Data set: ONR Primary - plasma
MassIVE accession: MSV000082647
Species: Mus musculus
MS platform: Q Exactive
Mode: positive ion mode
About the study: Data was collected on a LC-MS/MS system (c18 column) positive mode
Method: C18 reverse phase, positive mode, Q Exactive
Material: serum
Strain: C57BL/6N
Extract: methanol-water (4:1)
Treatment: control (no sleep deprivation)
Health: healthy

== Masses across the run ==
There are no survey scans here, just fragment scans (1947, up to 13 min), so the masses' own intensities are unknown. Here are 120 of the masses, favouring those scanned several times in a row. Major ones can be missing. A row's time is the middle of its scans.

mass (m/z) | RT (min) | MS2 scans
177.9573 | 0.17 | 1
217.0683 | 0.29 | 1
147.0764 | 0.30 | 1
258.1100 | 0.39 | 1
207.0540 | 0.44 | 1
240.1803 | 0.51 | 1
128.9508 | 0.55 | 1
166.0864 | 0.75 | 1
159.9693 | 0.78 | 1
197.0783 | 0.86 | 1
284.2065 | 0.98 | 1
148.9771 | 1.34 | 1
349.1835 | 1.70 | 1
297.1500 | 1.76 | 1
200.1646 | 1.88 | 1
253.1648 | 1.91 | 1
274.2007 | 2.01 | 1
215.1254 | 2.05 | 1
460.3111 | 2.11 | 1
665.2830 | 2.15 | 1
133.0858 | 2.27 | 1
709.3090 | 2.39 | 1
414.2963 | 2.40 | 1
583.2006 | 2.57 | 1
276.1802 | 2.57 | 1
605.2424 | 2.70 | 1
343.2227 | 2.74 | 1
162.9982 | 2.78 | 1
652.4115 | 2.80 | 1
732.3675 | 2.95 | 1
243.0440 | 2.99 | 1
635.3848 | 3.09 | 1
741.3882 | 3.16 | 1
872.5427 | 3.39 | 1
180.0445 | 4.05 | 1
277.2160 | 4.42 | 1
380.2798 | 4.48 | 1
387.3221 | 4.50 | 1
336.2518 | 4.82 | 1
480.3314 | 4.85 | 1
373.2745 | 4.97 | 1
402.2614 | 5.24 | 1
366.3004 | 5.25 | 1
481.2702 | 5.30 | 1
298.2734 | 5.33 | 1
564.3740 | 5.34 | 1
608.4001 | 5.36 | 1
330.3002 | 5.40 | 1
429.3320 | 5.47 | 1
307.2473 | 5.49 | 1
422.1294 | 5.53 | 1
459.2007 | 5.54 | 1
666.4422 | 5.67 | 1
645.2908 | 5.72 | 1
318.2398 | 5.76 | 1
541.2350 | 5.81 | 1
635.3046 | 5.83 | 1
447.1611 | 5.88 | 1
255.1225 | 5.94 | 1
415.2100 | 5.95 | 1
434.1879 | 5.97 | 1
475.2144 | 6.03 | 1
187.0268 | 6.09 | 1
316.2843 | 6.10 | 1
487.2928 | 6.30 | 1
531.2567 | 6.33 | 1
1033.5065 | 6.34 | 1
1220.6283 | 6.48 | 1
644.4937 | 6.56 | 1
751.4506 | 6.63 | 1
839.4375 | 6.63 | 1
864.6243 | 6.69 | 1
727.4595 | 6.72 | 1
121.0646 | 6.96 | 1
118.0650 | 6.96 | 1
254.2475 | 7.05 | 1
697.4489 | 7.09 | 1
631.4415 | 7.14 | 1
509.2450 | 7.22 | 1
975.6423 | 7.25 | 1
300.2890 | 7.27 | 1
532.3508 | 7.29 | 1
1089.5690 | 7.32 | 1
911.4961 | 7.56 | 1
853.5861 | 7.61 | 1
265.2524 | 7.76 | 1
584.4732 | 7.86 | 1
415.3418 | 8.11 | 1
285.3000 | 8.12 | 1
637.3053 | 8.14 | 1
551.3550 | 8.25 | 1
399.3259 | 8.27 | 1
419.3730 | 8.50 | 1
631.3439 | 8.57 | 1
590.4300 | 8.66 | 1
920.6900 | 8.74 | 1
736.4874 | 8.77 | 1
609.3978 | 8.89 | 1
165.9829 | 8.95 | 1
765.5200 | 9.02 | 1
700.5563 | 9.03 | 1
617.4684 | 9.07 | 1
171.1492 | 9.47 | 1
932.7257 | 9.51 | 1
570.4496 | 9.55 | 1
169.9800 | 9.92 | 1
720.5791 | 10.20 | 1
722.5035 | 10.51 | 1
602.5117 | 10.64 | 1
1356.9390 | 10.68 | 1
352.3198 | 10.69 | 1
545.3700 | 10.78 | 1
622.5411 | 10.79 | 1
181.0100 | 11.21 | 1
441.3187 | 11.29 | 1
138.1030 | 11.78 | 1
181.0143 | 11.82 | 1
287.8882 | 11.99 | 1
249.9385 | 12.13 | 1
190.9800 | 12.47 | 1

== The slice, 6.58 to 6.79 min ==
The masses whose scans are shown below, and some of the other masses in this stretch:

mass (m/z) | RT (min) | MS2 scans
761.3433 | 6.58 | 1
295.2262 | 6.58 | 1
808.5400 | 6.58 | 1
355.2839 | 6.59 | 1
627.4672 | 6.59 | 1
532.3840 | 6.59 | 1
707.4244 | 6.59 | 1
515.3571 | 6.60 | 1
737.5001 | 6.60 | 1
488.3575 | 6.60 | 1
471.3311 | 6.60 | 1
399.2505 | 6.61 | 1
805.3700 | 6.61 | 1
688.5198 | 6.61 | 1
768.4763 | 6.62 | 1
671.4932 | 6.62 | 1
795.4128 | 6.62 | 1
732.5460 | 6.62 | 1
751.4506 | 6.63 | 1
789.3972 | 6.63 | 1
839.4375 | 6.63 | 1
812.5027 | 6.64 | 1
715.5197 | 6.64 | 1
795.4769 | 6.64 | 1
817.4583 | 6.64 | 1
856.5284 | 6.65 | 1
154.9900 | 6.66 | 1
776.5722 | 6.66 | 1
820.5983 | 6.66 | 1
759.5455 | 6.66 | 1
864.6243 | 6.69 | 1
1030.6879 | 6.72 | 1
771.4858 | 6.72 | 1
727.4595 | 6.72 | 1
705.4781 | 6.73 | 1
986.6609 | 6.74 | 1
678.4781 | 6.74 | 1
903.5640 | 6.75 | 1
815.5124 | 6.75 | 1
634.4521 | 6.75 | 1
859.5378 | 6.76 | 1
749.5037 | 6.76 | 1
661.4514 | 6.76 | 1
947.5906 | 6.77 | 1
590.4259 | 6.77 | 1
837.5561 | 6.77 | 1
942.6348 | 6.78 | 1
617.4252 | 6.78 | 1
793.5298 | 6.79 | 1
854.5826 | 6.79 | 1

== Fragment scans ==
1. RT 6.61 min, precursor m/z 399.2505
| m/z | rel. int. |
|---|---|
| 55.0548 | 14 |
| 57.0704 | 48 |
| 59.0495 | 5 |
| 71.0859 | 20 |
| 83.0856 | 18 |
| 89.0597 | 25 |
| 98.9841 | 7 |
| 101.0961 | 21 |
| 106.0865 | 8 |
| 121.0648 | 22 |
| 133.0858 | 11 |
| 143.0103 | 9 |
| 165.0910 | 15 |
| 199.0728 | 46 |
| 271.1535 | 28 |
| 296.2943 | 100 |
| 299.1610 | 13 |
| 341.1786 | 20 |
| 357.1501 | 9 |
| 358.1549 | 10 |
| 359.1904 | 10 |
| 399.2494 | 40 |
[M+H]+ of C18H39O7P, probably Tri(butoxyethyl)phosphate, CCCCOCCOP(=O)(OCCOCCCC)OCCOCCCC. Estimated probability 0.75. Likely class: Organic phosphoric acids and derivatives.
Structure candidates for C18H39O7P [M+H]+, most likely first:
  Tri(butoxyethyl)phosphate, CCCCOCCOP(=O)(OCCOCCCC)OCCOCCCC, p=0.75
  tris[2-(2-methylpropoxy)ethyl] phosphate, CC(C)COCCOP(=O)(OCCOCC(C)C)OCCOCC(C)C, p=0.05
  other, p=0.20
Fragment ions:
  399.2494: C18H40O7P+ (precursor)
  299.1610: C12H28O6P+ (*OP(=O)(OCCOCCCC)OCCOCCCC)
  199.0728: C6H16O5P+
  165.0910: C10H13O2+
  143.0103: C2H8O5P+
  121.0648: C8H9O+
  101.0961: C6H13O+ (*CCOCCCC)
  98.9841: H4O4P+
  89.0597: C4H9O2+
  83.0856: C6H11+
  71.0859: C5H11+
  59.0495: C3H7O+
  57.0704: C4H9+ (*CCCC)
  55.0548: C4H7+

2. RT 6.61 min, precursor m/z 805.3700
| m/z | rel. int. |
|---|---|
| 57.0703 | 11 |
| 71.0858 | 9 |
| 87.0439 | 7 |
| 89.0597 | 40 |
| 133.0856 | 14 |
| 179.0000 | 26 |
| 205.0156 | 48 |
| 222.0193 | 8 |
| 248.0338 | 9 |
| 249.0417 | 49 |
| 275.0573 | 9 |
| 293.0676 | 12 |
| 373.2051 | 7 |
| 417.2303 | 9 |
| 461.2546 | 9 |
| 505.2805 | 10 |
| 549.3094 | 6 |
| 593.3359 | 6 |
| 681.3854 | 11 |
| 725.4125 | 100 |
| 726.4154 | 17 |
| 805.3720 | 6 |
Neutral losses: SO3 to 725.4125. Small ions: 89.0597 C4H9O2+, 87.0439 C4H7O2+, 71.0858 C5H11+, 57.0703 C4H9+. Commonly read as 89.0597 (polyethylene glycol unit), though other structures fit. No formula scored well. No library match.

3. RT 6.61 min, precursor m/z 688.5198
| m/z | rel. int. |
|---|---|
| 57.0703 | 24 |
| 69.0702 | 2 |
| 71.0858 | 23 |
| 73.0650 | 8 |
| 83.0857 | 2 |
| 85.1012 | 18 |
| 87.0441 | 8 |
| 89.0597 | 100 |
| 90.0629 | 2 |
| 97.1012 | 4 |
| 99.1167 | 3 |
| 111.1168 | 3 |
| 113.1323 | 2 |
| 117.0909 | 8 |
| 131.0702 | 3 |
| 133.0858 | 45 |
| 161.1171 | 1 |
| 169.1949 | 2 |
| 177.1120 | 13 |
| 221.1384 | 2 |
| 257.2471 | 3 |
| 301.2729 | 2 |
[M+NH4]+ of C34H70O12; a weak lead is CCCCCCCCCCCCOCCOCCOCCOCCOCCOCCOCCOCCOCCOCCOCCO or something close to it. Estimated probability 0.57. Likely class: Organooxygen compounds.
Fragment ions:
  177.1120: C8H17O4+
  117.0909: C6H13O2+
  97.1012: C7H13+
  89.0597: C4H9O2+
  87.0441: C4H7O2+
  85.1012: C6H13+
  73.0650: C4H9O+
  71.0858: C5H11+
  57.0703: C4H9+

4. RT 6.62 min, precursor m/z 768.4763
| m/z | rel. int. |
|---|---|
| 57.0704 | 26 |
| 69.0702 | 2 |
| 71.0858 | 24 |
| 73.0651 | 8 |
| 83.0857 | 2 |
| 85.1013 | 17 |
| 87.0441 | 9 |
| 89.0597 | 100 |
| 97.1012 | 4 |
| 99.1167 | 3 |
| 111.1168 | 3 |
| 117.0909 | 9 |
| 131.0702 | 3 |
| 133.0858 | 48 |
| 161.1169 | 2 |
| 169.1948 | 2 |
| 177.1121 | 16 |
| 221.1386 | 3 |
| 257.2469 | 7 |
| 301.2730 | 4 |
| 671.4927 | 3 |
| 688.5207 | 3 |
Tentative composition C34H74NO15S+. Estimated probability 0.58.
Structure candidates for C34H70O15S [M+NH4]+, most likely first:
  CCCCCCCCCCCCOCCOCCOCCOCCOCCOCCOCCOCCOCCOCCOCCOS(=O)(=O)O, p=0.49
  other, p=0.51
Fragment ions:
  257.2469: C16H33O2+
  177.1121: C8H17O4+
  117.0909: C6H13O2+
  97.1012: C7H13+
  89.0597: C4H9O2+
  87.0441: C4H7O2+
  85.1013: C6H13+
  73.0651: C4H9O+
  71.0858: C5H11+
  57.0704: C4H9+

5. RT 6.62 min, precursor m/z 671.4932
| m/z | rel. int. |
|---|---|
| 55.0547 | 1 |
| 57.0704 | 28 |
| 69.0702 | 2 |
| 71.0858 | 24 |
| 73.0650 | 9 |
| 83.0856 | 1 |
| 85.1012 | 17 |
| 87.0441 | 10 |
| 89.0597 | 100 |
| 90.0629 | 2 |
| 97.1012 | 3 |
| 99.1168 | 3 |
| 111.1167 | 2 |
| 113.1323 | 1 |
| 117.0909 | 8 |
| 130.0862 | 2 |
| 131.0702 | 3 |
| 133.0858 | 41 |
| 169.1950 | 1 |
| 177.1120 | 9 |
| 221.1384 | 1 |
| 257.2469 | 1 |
Comes out with scan 3, and the two masses fit one molecule, C34H70O12, as [M+NH4]+ there and [M+H]+ here. [M+H]+ of C34H70O12; a weak lead is CCCCCCCCCCCCOCCOCCOCCOCCOCCOCCOCCOCCOCCOCCOCCO or something close to it. Estimated probability 0.53. Likely class: Organooxygen compounds.
Fragment ions:
  177.1120: C8H17O4+
  117.0909: C6H13O2+
  89.0597: C4H9O2+
  87.0441: C4H7O2+
  85.1012: C6H13+
  73.0650: C4H9O+
  71.0858: C5H11+
  57.0704: C4H9+

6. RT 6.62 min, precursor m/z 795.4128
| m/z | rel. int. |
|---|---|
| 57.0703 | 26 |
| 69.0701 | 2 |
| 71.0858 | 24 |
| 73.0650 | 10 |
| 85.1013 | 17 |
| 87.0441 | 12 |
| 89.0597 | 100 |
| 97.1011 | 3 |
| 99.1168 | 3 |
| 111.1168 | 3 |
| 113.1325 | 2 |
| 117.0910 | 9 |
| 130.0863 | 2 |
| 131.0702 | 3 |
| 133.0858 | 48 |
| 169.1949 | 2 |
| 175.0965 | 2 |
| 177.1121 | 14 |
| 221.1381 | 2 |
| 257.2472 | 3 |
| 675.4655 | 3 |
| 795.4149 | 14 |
Small ions: 117.0910 C6H13O2+, 89.0597 C4H9O2+, 87.0441 C4H7O2+, 85.1013 C6H13+, 73.0650 C4H9O+, 71.0858 C5H11+, 57.0703 C4H9+. Commonly read as 89.0597 (polyethylene glycol unit), though other structures fit. No formula scored well. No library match.

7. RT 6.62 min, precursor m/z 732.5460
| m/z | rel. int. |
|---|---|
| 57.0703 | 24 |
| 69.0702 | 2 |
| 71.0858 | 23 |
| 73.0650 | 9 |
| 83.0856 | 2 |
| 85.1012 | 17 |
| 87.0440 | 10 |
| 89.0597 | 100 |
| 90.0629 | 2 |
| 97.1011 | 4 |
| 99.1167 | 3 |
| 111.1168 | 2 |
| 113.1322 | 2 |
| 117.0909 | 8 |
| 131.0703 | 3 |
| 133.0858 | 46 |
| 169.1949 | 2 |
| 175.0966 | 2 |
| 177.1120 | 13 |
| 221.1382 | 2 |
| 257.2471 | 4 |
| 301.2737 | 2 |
Ion C36H78NO13+, likely [M+NH4]+ of C36H74O13; structure open. Estimated probability 0.91. Likely class: Organooxygen compounds.
Structure candidates for C36H74O13 [M+NH4]+, most likely first:
  CCCCCCCCCCCCOCCOCCOCCOCCOCCOCCOCCOCCOCCOCCOCCOCCO, p=0.46
  other, p=0.54
Fragment ions:
  177.1120: C8H17O4+
  117.0909: C6H13O2+
  97.1011: C7H13+
  89.0597: C4H9O2+
  87.0440: C4H7O2+
  85.1012: C6H13+
  73.0650: C4H9O+
  71.0858: C5H11+
  57.0703: C4H9+

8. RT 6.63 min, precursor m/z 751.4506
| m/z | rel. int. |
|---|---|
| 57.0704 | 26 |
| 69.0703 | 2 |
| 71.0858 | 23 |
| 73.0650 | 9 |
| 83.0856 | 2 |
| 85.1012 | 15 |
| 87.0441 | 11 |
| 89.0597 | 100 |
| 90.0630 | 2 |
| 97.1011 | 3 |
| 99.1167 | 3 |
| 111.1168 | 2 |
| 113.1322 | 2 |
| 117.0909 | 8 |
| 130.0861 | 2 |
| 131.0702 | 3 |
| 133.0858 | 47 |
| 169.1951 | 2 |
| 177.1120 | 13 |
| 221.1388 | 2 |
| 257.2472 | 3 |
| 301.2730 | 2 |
[M+H]+ of C34H70O15S; a weak lead is CCCCCCCCCCCCOCCOCCOCCOCCOCCOCCOCCOCCOCCOCCOCCOS(=O)(=O)O or something close to it. Estimated probability 0.51.
Structure candidates for C34H70O15S [M+H]+, most likely first:
  CCCCCCCCCCCCOCCOCCOCCOCCOCCOCCOCCOCCOCCOCCOCCOS(=O)(=O)O, p=0.38
  other, p=0.62
Fragment ions:
  177.1120: C8H17O4+
  117.0909: C6H13O2+
  89.0597: C4H9O2+
  87.0441: C4H7O2+
  85.1012: C6H13+
  73.0650: C4H9O+
  71.0858: C5H11+
  57.0704: C4H9+

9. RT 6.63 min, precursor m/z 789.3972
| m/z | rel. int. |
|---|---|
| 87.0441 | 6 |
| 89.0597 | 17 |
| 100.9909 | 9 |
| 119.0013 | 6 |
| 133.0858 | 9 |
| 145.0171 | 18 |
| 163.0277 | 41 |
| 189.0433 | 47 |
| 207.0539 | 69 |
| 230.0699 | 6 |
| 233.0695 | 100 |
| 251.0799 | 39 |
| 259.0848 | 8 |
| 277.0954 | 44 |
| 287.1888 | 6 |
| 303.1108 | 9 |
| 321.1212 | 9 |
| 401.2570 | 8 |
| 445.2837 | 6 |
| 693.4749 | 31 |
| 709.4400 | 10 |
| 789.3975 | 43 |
Neutral losses: SO3 to 709.4400. Small ions: 89.0597 C4H9O2+, 87.0441 C4H7O2+. Commonly read as 89.0597 (polyethylene glycol unit), though other structures fit. No formula scored well. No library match.

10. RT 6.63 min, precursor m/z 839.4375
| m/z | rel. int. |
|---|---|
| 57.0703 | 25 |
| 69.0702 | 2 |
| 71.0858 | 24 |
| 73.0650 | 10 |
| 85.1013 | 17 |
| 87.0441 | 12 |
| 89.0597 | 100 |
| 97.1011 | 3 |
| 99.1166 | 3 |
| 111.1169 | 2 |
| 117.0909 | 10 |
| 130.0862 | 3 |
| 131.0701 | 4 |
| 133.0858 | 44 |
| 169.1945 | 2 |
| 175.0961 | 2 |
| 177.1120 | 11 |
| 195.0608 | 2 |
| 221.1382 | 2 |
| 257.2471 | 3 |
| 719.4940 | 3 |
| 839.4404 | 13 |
Small ions: 117.0909 C6H13O2+, 89.0597 C4H9O2+, 87.0441 C4H7O2+, 85.1013 C6H13+, 73.0650 C4H9O+, 71.0858 C5H11+, 57.0703 C4H9+. Commonly read as 89.0597 (polyethylene glycol unit), though other structures fit. No formula scored well. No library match.

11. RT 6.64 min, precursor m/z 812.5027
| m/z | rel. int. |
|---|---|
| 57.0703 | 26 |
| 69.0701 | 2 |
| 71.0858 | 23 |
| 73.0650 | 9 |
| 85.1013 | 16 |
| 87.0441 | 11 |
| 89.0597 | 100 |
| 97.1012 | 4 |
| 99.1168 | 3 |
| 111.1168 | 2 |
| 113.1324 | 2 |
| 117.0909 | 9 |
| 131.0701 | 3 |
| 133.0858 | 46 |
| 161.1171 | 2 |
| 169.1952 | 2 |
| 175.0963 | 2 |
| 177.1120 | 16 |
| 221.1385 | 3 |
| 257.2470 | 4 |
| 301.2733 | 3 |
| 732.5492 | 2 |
[M+NH4]+ of C36H74O16S; a weak lead is CCCCCCCCCCCCOCCOCCOCCOCCOCCOCCOCCOCCOCCOCCOCCOCCOS(=O)(=O)O or something close to it. Estimated probability 0.53.
Fragment ions:
  257.2470: C16H33O2+
  177.1120: C8H17O4+
  117.0909: C6H13O2+
  89.0597: C4H9O2+
  87.0441: C4H7O2+
  85.1013: C6H13+
  73.0650: C4H9O+
  71.0858: C5H11+
  57.0703: C4H9+

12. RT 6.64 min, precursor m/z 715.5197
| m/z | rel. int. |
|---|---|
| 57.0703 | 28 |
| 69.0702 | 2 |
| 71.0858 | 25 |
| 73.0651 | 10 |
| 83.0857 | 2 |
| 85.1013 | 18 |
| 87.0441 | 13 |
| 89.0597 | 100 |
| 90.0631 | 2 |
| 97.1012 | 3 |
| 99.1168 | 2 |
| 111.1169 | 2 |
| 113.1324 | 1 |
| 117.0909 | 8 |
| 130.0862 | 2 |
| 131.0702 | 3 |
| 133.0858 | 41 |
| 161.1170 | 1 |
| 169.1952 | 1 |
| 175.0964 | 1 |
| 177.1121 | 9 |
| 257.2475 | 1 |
Appears at about the same time as scan 7, and the two masses fit one molecule, C36H74O13, as [M+NH4]+ there and [M+H]+ here. So this ion is probably C36H75O13+.
Fragment ions:
  177.1121: C8H17O4+
  117.0909: C6H13O2+
  89.0597: C4H9O2+
  87.0441: C4H7O2+
  85.1013: C6H13+
  73.0651: C4H9O+
  71.0858: C5H11+
  57.0703: C4H9+

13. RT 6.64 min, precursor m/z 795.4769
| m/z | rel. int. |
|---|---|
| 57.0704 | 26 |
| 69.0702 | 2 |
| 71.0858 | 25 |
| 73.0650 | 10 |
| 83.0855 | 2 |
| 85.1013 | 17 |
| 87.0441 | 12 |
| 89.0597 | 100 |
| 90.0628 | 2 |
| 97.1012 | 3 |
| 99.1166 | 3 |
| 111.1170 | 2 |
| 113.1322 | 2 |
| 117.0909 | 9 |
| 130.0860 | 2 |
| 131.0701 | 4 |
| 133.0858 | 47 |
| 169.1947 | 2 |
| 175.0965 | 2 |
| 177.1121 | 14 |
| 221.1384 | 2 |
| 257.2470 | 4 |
Comes out with scan 11, and the two masses fit one molecule, C36H74O16S, as [M+NH4]+ there and [M+H]+ here. That would make the ion C36H75O16S+.
Fragment ions:
  177.1121: C8H17O4+
  117.0909: C6H13O2+
  89.0597: C4H9O2+
  87.0441: C4H7O2+
  85.1013: C6H13+
  73.0650: C4H9O+
  71.0858: C5H11+
  57.0704: C4H9+

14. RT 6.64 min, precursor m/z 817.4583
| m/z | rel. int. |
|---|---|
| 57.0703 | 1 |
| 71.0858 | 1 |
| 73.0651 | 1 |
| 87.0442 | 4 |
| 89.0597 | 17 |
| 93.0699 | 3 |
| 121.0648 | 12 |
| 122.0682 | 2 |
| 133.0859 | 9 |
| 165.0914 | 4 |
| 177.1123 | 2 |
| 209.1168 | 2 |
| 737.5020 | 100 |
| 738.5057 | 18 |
Comes out with scan 11, and the two masses fit one molecule, C36H74O16S, as [M+NH4]+ there and [M+Na]+ here. [M+Na]+ of C36H74O16S; a weak lead is CCCCCCCCCCCCOCCOCCOCCOCCOCCOCCOCCOCCOCCOCCOCCOCCOS(=O)(=O)O or something close to it. Another ion of the same compound would help confirm this. Estimated probability 0.51.
Fragment ions:
  737.5020: C36H74NaO13+ (SO3 lost)
  165.0914: C10H13O2+
  121.0648: C8H9O+
  89.0597: C4H9O2+
  87.0442: C4H7O2+

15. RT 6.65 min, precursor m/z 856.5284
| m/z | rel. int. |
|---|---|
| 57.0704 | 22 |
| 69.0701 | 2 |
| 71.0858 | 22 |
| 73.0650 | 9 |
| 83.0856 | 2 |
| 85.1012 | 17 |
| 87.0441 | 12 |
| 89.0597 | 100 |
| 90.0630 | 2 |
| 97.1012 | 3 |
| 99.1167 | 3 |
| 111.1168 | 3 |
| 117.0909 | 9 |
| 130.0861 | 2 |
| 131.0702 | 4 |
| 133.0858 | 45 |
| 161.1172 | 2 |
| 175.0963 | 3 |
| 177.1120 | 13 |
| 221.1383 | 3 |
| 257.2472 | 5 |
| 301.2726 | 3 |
[M+NH4]+ of C38H78O17S; a weak lead is CCCCCCCCCCCCOCCOCCOCCOCCOCCOCCOCCOCCOCCOCCOCCOCCOCCOS(=O)(=O)O or something close to it. Estimated probability 0.51.
Fragment ions:
  257.2472: C16H33O2+
  177.1120: C8H17O4+
  117.0909: C6H13O2+
  89.0597: C4H9O2+
  87.0441: C4H7O2+
  85.1012: C6H13+
  73.0650: C4H9O+
  71.0858: C5H11+
  57.0704: C4H9+

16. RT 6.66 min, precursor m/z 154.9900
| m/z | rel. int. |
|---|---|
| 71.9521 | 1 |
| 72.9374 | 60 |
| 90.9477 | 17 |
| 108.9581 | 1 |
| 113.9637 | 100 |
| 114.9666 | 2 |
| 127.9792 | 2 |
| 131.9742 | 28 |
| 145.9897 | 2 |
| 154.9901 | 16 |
Likely inorganic or metal-containing ion. Estimated probability 0.80.

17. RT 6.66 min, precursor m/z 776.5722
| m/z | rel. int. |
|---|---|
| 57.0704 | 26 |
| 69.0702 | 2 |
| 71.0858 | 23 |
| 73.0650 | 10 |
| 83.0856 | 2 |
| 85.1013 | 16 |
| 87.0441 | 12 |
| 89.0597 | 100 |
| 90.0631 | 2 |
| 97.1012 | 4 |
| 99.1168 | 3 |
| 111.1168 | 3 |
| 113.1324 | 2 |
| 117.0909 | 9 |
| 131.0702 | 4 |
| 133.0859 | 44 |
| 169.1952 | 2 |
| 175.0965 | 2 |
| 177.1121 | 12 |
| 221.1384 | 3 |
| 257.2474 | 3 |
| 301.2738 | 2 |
Ion C38H82NO14+, likely [M+NH4]+ of C38H78O14; structure open. Estimated probability 0.93. Likely class: Organooxygen compounds.
Structure candidates for C38H78O14 [M+NH4]+, most likely first:
  CCCCCCCCCCCCOCCOCCOCCOCCOCCOCCOCCOCCOCCOCCOCCOCCOCCO, p=0.47
  other, p=0.53
Fragment ions:
  177.1121: C8H17O4+
  117.0909: C6H13O2+
  89.0597: C4H9O2+
  87.0441: C4H7O2+
  85.1013: C6H13+
  73.0650: C4H9O+
  71.0858: C5H11+
  57.0704: C4H9+

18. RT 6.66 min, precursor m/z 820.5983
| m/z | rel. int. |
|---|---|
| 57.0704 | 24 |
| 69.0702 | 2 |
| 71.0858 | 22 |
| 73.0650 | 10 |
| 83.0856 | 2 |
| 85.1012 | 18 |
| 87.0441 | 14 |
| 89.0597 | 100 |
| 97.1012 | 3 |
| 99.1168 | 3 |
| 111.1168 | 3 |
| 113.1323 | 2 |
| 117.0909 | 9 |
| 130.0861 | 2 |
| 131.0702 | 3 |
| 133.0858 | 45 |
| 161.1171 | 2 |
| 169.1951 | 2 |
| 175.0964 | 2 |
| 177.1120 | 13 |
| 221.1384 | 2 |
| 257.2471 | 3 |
Ion C40H86NO15+, likely [M+NH4]+ of C40H82O15; structure open. Estimated probability 0.88.
Structure candidates for C40H82O15 [M+NH4]+, most likely first:
  CCCCCCCCCCCCOCCOCCOCCOCCOCCOCCOCCOCCOCCOCCOCCOCCOCCOCCO, p=0.42
  other, p=0.58
Fragment ions:
  177.1120: C8H17O4+
  117.0909: C6H13O2+
  89.0597: C4H9O2+
  87.0441: C4H7O2+
  85.1012: C6H13+
  73.0650: C4H9O+
  71.0858: C5H11+
  57.0704: C4H9+

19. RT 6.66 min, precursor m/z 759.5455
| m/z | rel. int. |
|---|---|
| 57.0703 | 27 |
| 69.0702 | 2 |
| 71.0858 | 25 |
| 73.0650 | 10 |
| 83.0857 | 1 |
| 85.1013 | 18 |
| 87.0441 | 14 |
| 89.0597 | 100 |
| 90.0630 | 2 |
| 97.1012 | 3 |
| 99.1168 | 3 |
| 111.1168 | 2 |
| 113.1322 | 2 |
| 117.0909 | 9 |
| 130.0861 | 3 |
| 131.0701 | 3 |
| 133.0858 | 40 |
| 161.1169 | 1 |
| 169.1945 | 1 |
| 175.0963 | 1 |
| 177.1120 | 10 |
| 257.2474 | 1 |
Elutes with scan 17, and together they fit one molecule, C38H78O14, as [M+NH4]+ there and [M+H]+ here. That would make the ion C38H79O14+.
Fragment ions:
  177.1120: C8H17O4+
  117.0909: C6H13O2+
  89.0597: C4H9O2+
  87.0441: C4H7O2+
  85.1013: C6H13+
  73.0650: C4H9O+
  71.0858: C5H11+
  57.0703: C4H9+

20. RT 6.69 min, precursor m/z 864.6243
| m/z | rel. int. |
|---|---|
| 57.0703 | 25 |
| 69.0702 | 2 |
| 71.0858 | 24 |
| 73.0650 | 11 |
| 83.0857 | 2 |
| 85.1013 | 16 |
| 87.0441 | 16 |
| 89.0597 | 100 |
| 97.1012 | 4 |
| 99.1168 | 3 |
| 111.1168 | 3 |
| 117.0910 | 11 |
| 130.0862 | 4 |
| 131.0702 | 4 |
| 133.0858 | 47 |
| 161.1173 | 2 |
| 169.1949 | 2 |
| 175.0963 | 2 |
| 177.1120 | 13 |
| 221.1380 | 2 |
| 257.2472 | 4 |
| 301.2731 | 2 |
Ion C42H90NO16+, likely [M+NH4]+ of C42H86O16; structure open. Estimated probability 0.92. Likely class: Organooxygen compounds.
Fragment ions:
  177.1120: C8H17O4+
  131.0702: C6H11O3+
  117.0910: C6H13O2+
  89.0597: C4H9O2+
  87.0441: C4H7O2+
  85.1013: C6H13+
  73.0650: C4H9O+
  71.0858: C5H11+
  57.0703: C4H9+

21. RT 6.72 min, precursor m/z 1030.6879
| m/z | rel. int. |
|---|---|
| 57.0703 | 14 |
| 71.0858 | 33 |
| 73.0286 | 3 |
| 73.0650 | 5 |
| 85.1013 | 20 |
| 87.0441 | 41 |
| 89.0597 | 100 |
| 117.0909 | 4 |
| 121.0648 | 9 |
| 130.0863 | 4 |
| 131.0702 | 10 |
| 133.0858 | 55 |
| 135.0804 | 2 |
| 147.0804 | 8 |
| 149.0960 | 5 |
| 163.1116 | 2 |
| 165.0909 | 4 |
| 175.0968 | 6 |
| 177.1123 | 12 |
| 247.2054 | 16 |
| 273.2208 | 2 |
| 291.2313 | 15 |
[M+NH4]+ of C51H96O19, probably CCCCCCCCCc1ccc(OCCOCCOCCOCCOCCOCCOCCOCCOCCOCCOCCOCCOCCOCCOCCOCCOCCOCCO)cc1. Estimated probability 0.74.
Structure candidates for C51H96O19 [M+NH4]+, most likely first:
  CCCCCCCCCc1ccc(OCCOCCOCCOCCOCCOCCOCCOCCOCCOCCOCCOCCOCCOCCOCCOCCOCCOCCO)cc1, p=0.74
  other, p=0.26
Fragment ions:
  291.2313: C19H31O2+ (*CCOCCOc1ccc(CCCCCCCCC)cc1)
  247.2054: C17H27O+ (*CCOc1ccc(CCCCCCCCC)cc1)
  177.1123: C8H17O4+ (*CCOCCOCCOCCO)
  175.0968: C8H15O4+
  149.0960: C10H13O+
  147.0804: C10H11O+
  131.0702: C6H11O3+
  121.0648: C8H9O+
  89.0597: C4H9O2+ (*CCOCCO)
  87.0441: C4H7O2+
  85.1013: C6H13+ (*CCCCCC)
  73.0650: C4H9O+
  71.0858: C5H11+ (*CCCCC)
  57.0703: C4H9+ (*CCCC)

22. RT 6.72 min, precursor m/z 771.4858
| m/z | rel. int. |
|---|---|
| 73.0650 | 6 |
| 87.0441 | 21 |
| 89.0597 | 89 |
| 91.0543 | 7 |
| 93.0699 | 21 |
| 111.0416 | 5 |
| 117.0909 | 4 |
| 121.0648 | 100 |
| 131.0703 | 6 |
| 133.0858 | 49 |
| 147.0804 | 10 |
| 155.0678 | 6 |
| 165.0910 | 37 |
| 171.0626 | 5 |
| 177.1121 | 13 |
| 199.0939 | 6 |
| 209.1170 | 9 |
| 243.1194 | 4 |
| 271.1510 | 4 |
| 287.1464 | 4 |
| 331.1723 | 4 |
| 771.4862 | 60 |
Ion C39H72NaO13+, likely [M+Na]+ of C39H72O13; structure open. Estimated probability 0.93. Likely class: Phenol ethers.
Structure candidates for C39H72O13 [M+Na]+, most likely first:
  CCCCCCCCCc1ccc(OCCOCCOCCOCCOCCOCCOCCOCCOCCOCCOCCOCCO)cc1, p=0.17
  CCCCCCCCCOCCOCCOCCOCCOCCOCCOCCOCCOCCOCCOCCOCCOc1ccccc1 (in silico), p=0.07
  CCCCC(CCCC)c1ccc(OCCOCCOCCOCCOCCOCCOCCOCCOCCOCCOCCOCCO)cc1, p=0.03
  other, p=0.73
Fragment ions:
  771.4862: C39H72NaO13+ (precursor)
  243.1194: C10H20NaO5+
  209.1170: C12H17O3+
  199.0939: C8H16NaO4+
  177.1121: C8H17O4+
  171.0626: C6H12NaO4+
  165.0910: C10H13O2+
  155.0678: C6H12NaO3+
  147.0804: C10H11O+
  131.0703: C6H11O3+
  121.0648: C8H9O+
  111.0416: C4H8NaO2+
  93.0699: C7H9+
  91.0543: C7H7+
  89.0597: C4H9O2+
  87.0441: C4H7O2+
  73.0650: C4H9O+

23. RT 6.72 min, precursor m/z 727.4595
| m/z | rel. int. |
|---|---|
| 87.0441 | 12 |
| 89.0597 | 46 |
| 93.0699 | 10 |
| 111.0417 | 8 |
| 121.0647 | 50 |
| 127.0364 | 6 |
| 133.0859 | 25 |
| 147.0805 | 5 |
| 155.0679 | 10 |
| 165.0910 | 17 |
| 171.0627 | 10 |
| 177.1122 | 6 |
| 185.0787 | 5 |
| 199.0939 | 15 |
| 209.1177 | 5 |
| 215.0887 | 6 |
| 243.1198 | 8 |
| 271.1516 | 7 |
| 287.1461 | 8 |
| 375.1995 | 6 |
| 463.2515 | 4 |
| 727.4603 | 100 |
Ion C37H68NaO12+, likely [M+Na]+ of C37H68O12; structure open. Estimated probability 0.89.
Structure candidates for C37H68O12 [M+Na]+, most likely first:
  CCCCCCCCCc1ccc(OCCOCCOCCOCCOCCOCCOCCOCCOCCOCCOCCO)cc1, p=0.35
  CCC(C)CCC(CC)c1ccc(OCCOCCOCCOCCOCCOCCOCCOCCOCCOCCOCCO)cc1, p=0.03
  CCCCCCC(C)(C)c1ccc(OCCOCCOCCOCCOCCOCCOCCOCCOCCOCCOCCO)cc1, p=0.03
  CCCCCCCCCOCCOCCOCCOCCOCCOCCOCCOCCOCCOCCOCCOc1ccccc1 (in silico), p=0.03
  other, p=0.56
Fragment ions:
  727.4603: C37H68NaO12+ (precursor)
  463.2515: C20H40NaO10+
  375.1995: C16H32NaO8+
  287.1461: C12H24NaO6+
  271.1516: C12H24NaO5+
  243.1198: C10H20NaO5+
  215.0887: C8H16NaO5+
  209.1177: C12H17O3+
  199.0939: C8H16NaO4+
  185.0787: C7H14NaO4+
  177.1122: C8H17O4+
  171.0627: C6H12NaO4+
  165.0910: C10H13O2+
  155.0679: C6H12NaO3+
  147.0805: C10H11O+
  127.0364: C4H8NaO3+
  121.0647: C8H9O+
  111.0417: C4H8NaO2+
  93.0699: C7H9+
  89.0597: C4H9O2+
  87.0441: C4H7O2+

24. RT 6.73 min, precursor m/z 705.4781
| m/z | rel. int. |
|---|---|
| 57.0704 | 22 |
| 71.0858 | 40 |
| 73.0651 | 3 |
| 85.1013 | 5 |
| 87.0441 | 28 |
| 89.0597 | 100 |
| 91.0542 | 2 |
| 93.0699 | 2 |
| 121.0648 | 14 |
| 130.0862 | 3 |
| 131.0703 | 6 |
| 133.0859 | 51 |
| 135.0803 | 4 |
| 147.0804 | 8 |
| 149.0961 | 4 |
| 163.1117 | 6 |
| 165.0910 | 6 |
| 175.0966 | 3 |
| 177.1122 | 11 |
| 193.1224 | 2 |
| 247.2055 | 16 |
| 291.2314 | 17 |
Comes out with scan 23, and the two masses fit one molecule, C37H68O12, as [M+Na]+ there and [M+H]+ here. [M+H]+ of C37H68O12; a weak lead is CCCCCCCCCc1ccc(OCCOCCOCCOCCOCCOCCOCCOCCOCCOCCOCCO)cc1 or something close to it. Estimated probability 0.52. Likely class: Phenol ethers.
Structure candidates for C37H68O12 [M+H]+, most likely first:
  CCCCCCCCCc1ccc(OCCOCCOCCOCCOCCOCCOCCOCCOCCOCCOCCO)cc1, p=0.30
  other, p=0.70
Fragment ions:
  291.2314: C19H31O2+
  247.2055: C17H27O+
  177.1122: C8H17O4+
  165.0910: C10H13O2+
  163.1117: C11H15O+
  149.0961: C10H13O+
  147.0804: C10H11O+
  131.0703: C6H11O3+
  121.0648: C8H9O+
  89.0597: C4H9O2+
  87.0441: C4H7O2+
  85.1013: C6H13+
  71.0858: C5H11+
  57.0704: C4H9+

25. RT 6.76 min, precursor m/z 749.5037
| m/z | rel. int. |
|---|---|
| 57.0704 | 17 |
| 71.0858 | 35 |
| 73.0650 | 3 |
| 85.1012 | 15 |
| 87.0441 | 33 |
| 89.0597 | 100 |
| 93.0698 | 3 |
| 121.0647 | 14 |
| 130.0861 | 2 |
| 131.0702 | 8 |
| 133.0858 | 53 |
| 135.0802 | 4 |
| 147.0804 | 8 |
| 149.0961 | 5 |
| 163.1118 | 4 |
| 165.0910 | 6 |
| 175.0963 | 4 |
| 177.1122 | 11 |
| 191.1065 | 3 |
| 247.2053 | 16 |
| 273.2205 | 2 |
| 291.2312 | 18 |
Appears at about the same time as scan 22, and together they fit one molecule, C39H72O13, as [M+Na]+ there and [M+H]+ here. [M+H]+ of C39H72O13; a weak lead is CCCCCCCCCc1ccc(OCCOCCOCCOCCOCCOCCOCCOCCOCCOCCOCCOCCO)cc1 or something close to it. Estimated probability 0.52.
Structure candidates for C39H72O13 [M+H]+, most likely first:
  CCCCCCCCCc1ccc(OCCOCCOCCOCCOCCOCCOCCOCCOCCOCCOCCOCCO)cc1, p=0.38
  other, p=0.62
Fragment ions:
  291.2312: C19H31O2+
  247.2053: C17H27O+
  177.1122: C8H17O4+
  165.0910: C10H13O2+
  163.1118: C11H15O+
  149.0961: C10H13O+
  147.0804: C10H11O+
  131.0702: C6H11O3+
  121.0647: C8H9O+
  89.0597: C4H9O2+
  87.0441: C4H7O2+
  85.1012: C6H13+
  71.0858: C5H11+
  57.0704: C4H9+

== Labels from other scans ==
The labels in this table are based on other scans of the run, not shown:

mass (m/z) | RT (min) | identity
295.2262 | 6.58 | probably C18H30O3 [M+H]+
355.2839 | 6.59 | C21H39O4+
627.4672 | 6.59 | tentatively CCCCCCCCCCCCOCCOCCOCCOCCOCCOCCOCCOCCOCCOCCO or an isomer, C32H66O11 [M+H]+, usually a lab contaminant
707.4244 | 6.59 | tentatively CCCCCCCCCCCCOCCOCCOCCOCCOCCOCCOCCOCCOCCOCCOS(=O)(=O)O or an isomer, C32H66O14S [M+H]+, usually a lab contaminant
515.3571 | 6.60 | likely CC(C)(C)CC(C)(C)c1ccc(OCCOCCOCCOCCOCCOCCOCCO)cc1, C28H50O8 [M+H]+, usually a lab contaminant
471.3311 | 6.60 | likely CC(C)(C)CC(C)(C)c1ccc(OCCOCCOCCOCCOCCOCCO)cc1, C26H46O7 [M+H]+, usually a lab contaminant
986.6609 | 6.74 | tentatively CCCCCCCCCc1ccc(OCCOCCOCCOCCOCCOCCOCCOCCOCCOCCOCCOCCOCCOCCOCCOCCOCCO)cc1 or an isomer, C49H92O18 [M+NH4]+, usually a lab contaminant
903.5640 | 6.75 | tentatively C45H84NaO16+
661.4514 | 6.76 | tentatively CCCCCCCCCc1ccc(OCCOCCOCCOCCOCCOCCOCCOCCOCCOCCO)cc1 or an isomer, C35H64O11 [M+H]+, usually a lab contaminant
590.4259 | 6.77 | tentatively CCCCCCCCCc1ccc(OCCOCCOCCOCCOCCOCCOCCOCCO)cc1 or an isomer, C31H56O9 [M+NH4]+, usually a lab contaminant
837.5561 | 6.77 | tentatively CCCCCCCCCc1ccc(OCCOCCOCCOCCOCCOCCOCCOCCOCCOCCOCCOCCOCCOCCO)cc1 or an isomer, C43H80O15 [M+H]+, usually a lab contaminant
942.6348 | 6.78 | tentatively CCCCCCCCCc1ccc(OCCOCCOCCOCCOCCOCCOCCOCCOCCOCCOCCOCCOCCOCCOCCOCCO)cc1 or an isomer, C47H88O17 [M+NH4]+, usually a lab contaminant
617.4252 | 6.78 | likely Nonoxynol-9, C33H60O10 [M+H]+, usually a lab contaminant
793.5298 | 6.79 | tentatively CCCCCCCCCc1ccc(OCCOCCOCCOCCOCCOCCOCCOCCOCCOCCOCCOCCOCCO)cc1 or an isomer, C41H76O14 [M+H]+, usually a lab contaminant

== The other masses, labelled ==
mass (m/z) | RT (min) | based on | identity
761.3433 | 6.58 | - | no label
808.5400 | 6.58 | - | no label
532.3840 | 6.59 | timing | probably [M+NH4]+ of the molecule that gives 515.3571 (C28H50O8), usually a lab contaminant
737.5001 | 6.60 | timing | probably [M+Na]+ of the molecule that gives 732.5460 (C36H74O13)
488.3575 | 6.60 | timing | probably [M+NH4]+ of the molecule that gives 471.3311 (C26H46O7), usually a lab contaminant
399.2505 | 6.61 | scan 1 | likely Tri(butoxyethyl)phosphate, C18H39O7P [M+H]+, usually a lab contaminant
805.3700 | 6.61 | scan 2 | no label
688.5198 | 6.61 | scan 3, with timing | probably [M+NH4]+ of the molecule that gives 671.4932 (C34H70O12), usually a lab contaminant
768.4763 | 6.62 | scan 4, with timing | probably [M+NH4]+ of the molecule that gives 751.4506 (C34H70O15S), usually a lab contaminant
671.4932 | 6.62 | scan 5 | tentatively CCCCCCCCCCCCOCCOCCOCCOCCOCCOCCOCCOCCOCCOCCOCCO or an isomer, C34H70O12 [M+H]+, usually a lab contaminant
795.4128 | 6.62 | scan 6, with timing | probably [M+2Na-H]+ of the molecule that gives 751.4506 (C34H70O15S), usually a lab contaminant
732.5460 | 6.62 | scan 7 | probably C36H74O13 [M+NH4]+
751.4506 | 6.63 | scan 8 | tentatively CCCCCCCCCCCCOCCOCCOCCOCCOCCOCCOCCOCCOCCOCCOCCOS(=O)(=O)O or an isomer, C34H70O15S [M+H]+, usually a lab contaminant
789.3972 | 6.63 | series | likely an ethoxylated polymer, in a series with steps of C2H4O
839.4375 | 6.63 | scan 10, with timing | probably [M+2Na-H]+ of the molecule that gives 812.5027 (C36H74O16S), usually a lab contaminant
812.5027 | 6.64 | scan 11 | tentatively CCCCCCCCCCCCOCCOCCOCCOCCOCCOCCOCCOCCOCCOCCOCCOCCOS(=O)(=O)O or an isomer, C36H74O16S [M+NH4]+, usually a lab contaminant
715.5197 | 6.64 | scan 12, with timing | probably [M+H]+ of the molecule that gives 732.5460 (C36H74O13)
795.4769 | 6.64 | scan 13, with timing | probably [M+H]+ of the molecule that gives 812.5027 (C36H74O16S), usually a lab contaminant
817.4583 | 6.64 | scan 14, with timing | probably [M+Na]+ of the molecule that gives 812.5027 (C36H74O16S), usually a lab contaminant
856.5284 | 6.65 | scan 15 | tentatively CCCCCCCCCCCCOCCOCCOCCOCCOCCOCCOCCOCCOCCOCCOCCOCCOCCOS(=O)(=O)O or an isomer, C38H78O17S [M+NH4]+, usually a lab contaminant
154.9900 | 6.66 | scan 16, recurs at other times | probably an inorganic or metal-containing ion (perhaps background, or a peak's tail)
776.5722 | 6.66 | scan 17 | probably C38H78O14 [M+NH4]+
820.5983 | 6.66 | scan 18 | probably C40H82O15 [M+NH4]+
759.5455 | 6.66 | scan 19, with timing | probably [M+H]+ of the molecule that gives 776.5722 (C38H78O14)
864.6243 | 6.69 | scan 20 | probably C42H86O16 [M+NH4]+
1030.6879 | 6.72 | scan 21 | likely CCCCCCCCCc1ccc(OCCOCCOCCOCCOCCOCCOCCOCCOCCOCCOCCOCCOCCOCCOCCOCCOCCOCCO)cc1, C51H96O19 [M+NH4]+, usually a lab contaminant
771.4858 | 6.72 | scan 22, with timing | probably [M+Na]+ of the molecule that gives 749.5037 (C39H72O13), usually a lab contaminant
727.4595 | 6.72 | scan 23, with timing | probably [M+Na]+ of the molecule that gives 705.4781 (C37H68O12), usually a lab contaminant
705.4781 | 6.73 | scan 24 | tentatively CCCCCCCCCc1ccc(OCCOCCOCCOCCOCCOCCOCCOCCOCCOCCOCCO)cc1 or an isomer, C37H68O12 [M+H]+, usually a lab contaminant
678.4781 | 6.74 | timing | probably [M+NH4]+ of the molecule that gives 661.4514 (C35H64O11), usually a lab contaminant
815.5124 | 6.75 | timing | probably [M+Na]+ of the molecule that gives 793.5298 (C41H76O14), usually a lab contaminant
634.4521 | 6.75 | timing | probably [M+NH4]+ of the molecule that gives 617.4252 (likely Nonoxynol-9), usually a lab contaminant
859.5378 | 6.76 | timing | probably [M+Na]+ of the molecule that gives 837.5561 (C43H80O15), usually a lab contaminant
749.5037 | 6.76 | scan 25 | tentatively CCCCCCCCCc1ccc(OCCOCCOCCOCCOCCOCCOCCOCCOCCOCCOCCOCCO)cc1 or an isomer, C39H72O13 [M+H]+, usually a lab contaminant
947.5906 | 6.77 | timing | probably [M+Na]+ of the molecule that gives 942.6348 (C47H88O17), usually a lab contaminant
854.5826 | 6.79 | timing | probably [M+NH4]+ of the molecule that gives 837.5561 (C43H80O15), usually a lab contaminant

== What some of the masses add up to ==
- At 6.60 min, 2 masses probably come from one molecule, likely CC(C)(C)CC(C)(C)c1ccc(OCCOCCOCCOCCOCCOCCOCCO)cc1 (C28H50O8), usually a lab contaminant: 515.3571 [M+H]+ and 532.3840 [M+NH4]+.
- At 6.60 min, 2 masses probably come from one molecule, likely CC(C)(C)CC(C)(C)c1ccc(OCCOCCOCCOCCOCCOCCO)cc1 (C26H46O7), usually a lab contaminant: 471.3311 [M+H]+ and 488.3575 [M+NH4]+.
- At 6.62 min, 2 masses probably come from one molecule, tentatively CCCCCCCCCCCCOCCOCCOCCOCCOCCOCCOCCOCCOCCOCCOCCO or an isomer (C34H70O12), usually a lab contaminant: 671.4932 [M+H]+ and 688.5198 [M+NH4]+.
- At 6.62 min, 3 masses probably come from one molecule, C36H74O13: 732.5460 [M+NH4]+, 715.5197 [M+H]+ and 737.5001 [M+Na]+.
- At 6.63 min, 3 masses probably come from one molecule, tentatively CCCCCCCCCCCCOCCOCCOCCOCCOCCOCCOCCOCCOCCOCCOCCOS(=O)(=O)O or an isomer (C34H70O15S), usually a lab contaminant: 751.4506 [M+H]+, 768.4763 [M+NH4]+ and 795.4128 [M+2Na-H]+.
- At 6.64 min, 4 masses probably come from one molecule, tentatively CCCCCCCCCCCCOCCOCCOCCOCCOCCOCCOCCOCCOCCOCCOCCOCCOS(=O)(=O)O or an isomer (C36H74O16S), usually a lab contaminant: 812.5027 [M+NH4]+, 795.4769 [M+H]+, 817.4583 [M+Na]+ and 839.4375 [M+2Na-H]+.
- At 6.66 min, 2 masses probably come from one molecule, C38H78O14: 776.5722 [M+NH4]+ and 759.5455 [M+H]+.
- At 6.73 min, 2 masses probably come from one molecule, tentatively CCCCCCCCCc1ccc(OCCOCCOCCOCCOCCOCCOCCOCCOCCOCCOCCO)cc1 or an isomer (C37H68O12), usually a lab contaminant: 705.4781 [M+H]+ and 727.4595 [M+Na]+.
- At 6.76 min, 2 masses probably come from one molecule, tentatively CCCCCCCCCc1ccc(OCCOCCOCCOCCOCCOCCOCCOCCOCCOCCOCCOCCO)cc1 or an isomer (C39H72O13), usually a lab contaminant: 749.5037 [M+H]+ and 771.4858 [M+Na]+.
- At 6.76 min, 2 masses probably come from one molecule, tentatively CCCCCCCCCc1ccc(OCCOCCOCCOCCOCCOCCOCCOCCOCCOCCO)cc1 or an isomer (C35H64O11), usually a lab contaminant: 661.4514 [M+H]+ and 678.4781 [M+NH4]+.
- At 6.77 min, 3 masses probably come from one molecule, tentatively CCCCCCCCCc1ccc(OCCOCCOCCOCCOCCOCCOCCOCCOCCOCCOCCOCCOCCOCCO)cc1 or an isomer (C43H80O15), usually a lab contaminant: 837.5561 [M+H]+, 859.5378 [M+Na]+ and 854.5826 [M+NH4]+.
- At 6.78 min, 2 masses probably come from one molecule, tentatively CCCCCCCCCc1ccc(OCCOCCOCCOCCOCCOCCOCCOCCOCCOCCOCCOCCOCCOCCOCCOCCO)cc1 or an isomer (C47H88O17), usually a lab contaminant: 942.6348 [M+NH4]+ and 947.5906 [M+Na]+.
- At 6.78 min, 2 masses probably come from one molecule, likely Nonoxynol-9 (C33H60O10), usually a lab contaminant: 617.4252 [M+H]+ and 634.4521 [M+NH4]+.
- At 6.79 min, 2 masses probably come from one molecule, tentatively CCCCCCCCCc1ccc(OCCOCCOCCOCCOCCOCCOCCOCCOCCOCCOCCOCCOCCO)cc1 or an isomer (C41H76O14), usually a lab contaminant: 793.5298 [M+H]+ and 815.5124 [M+Na]+.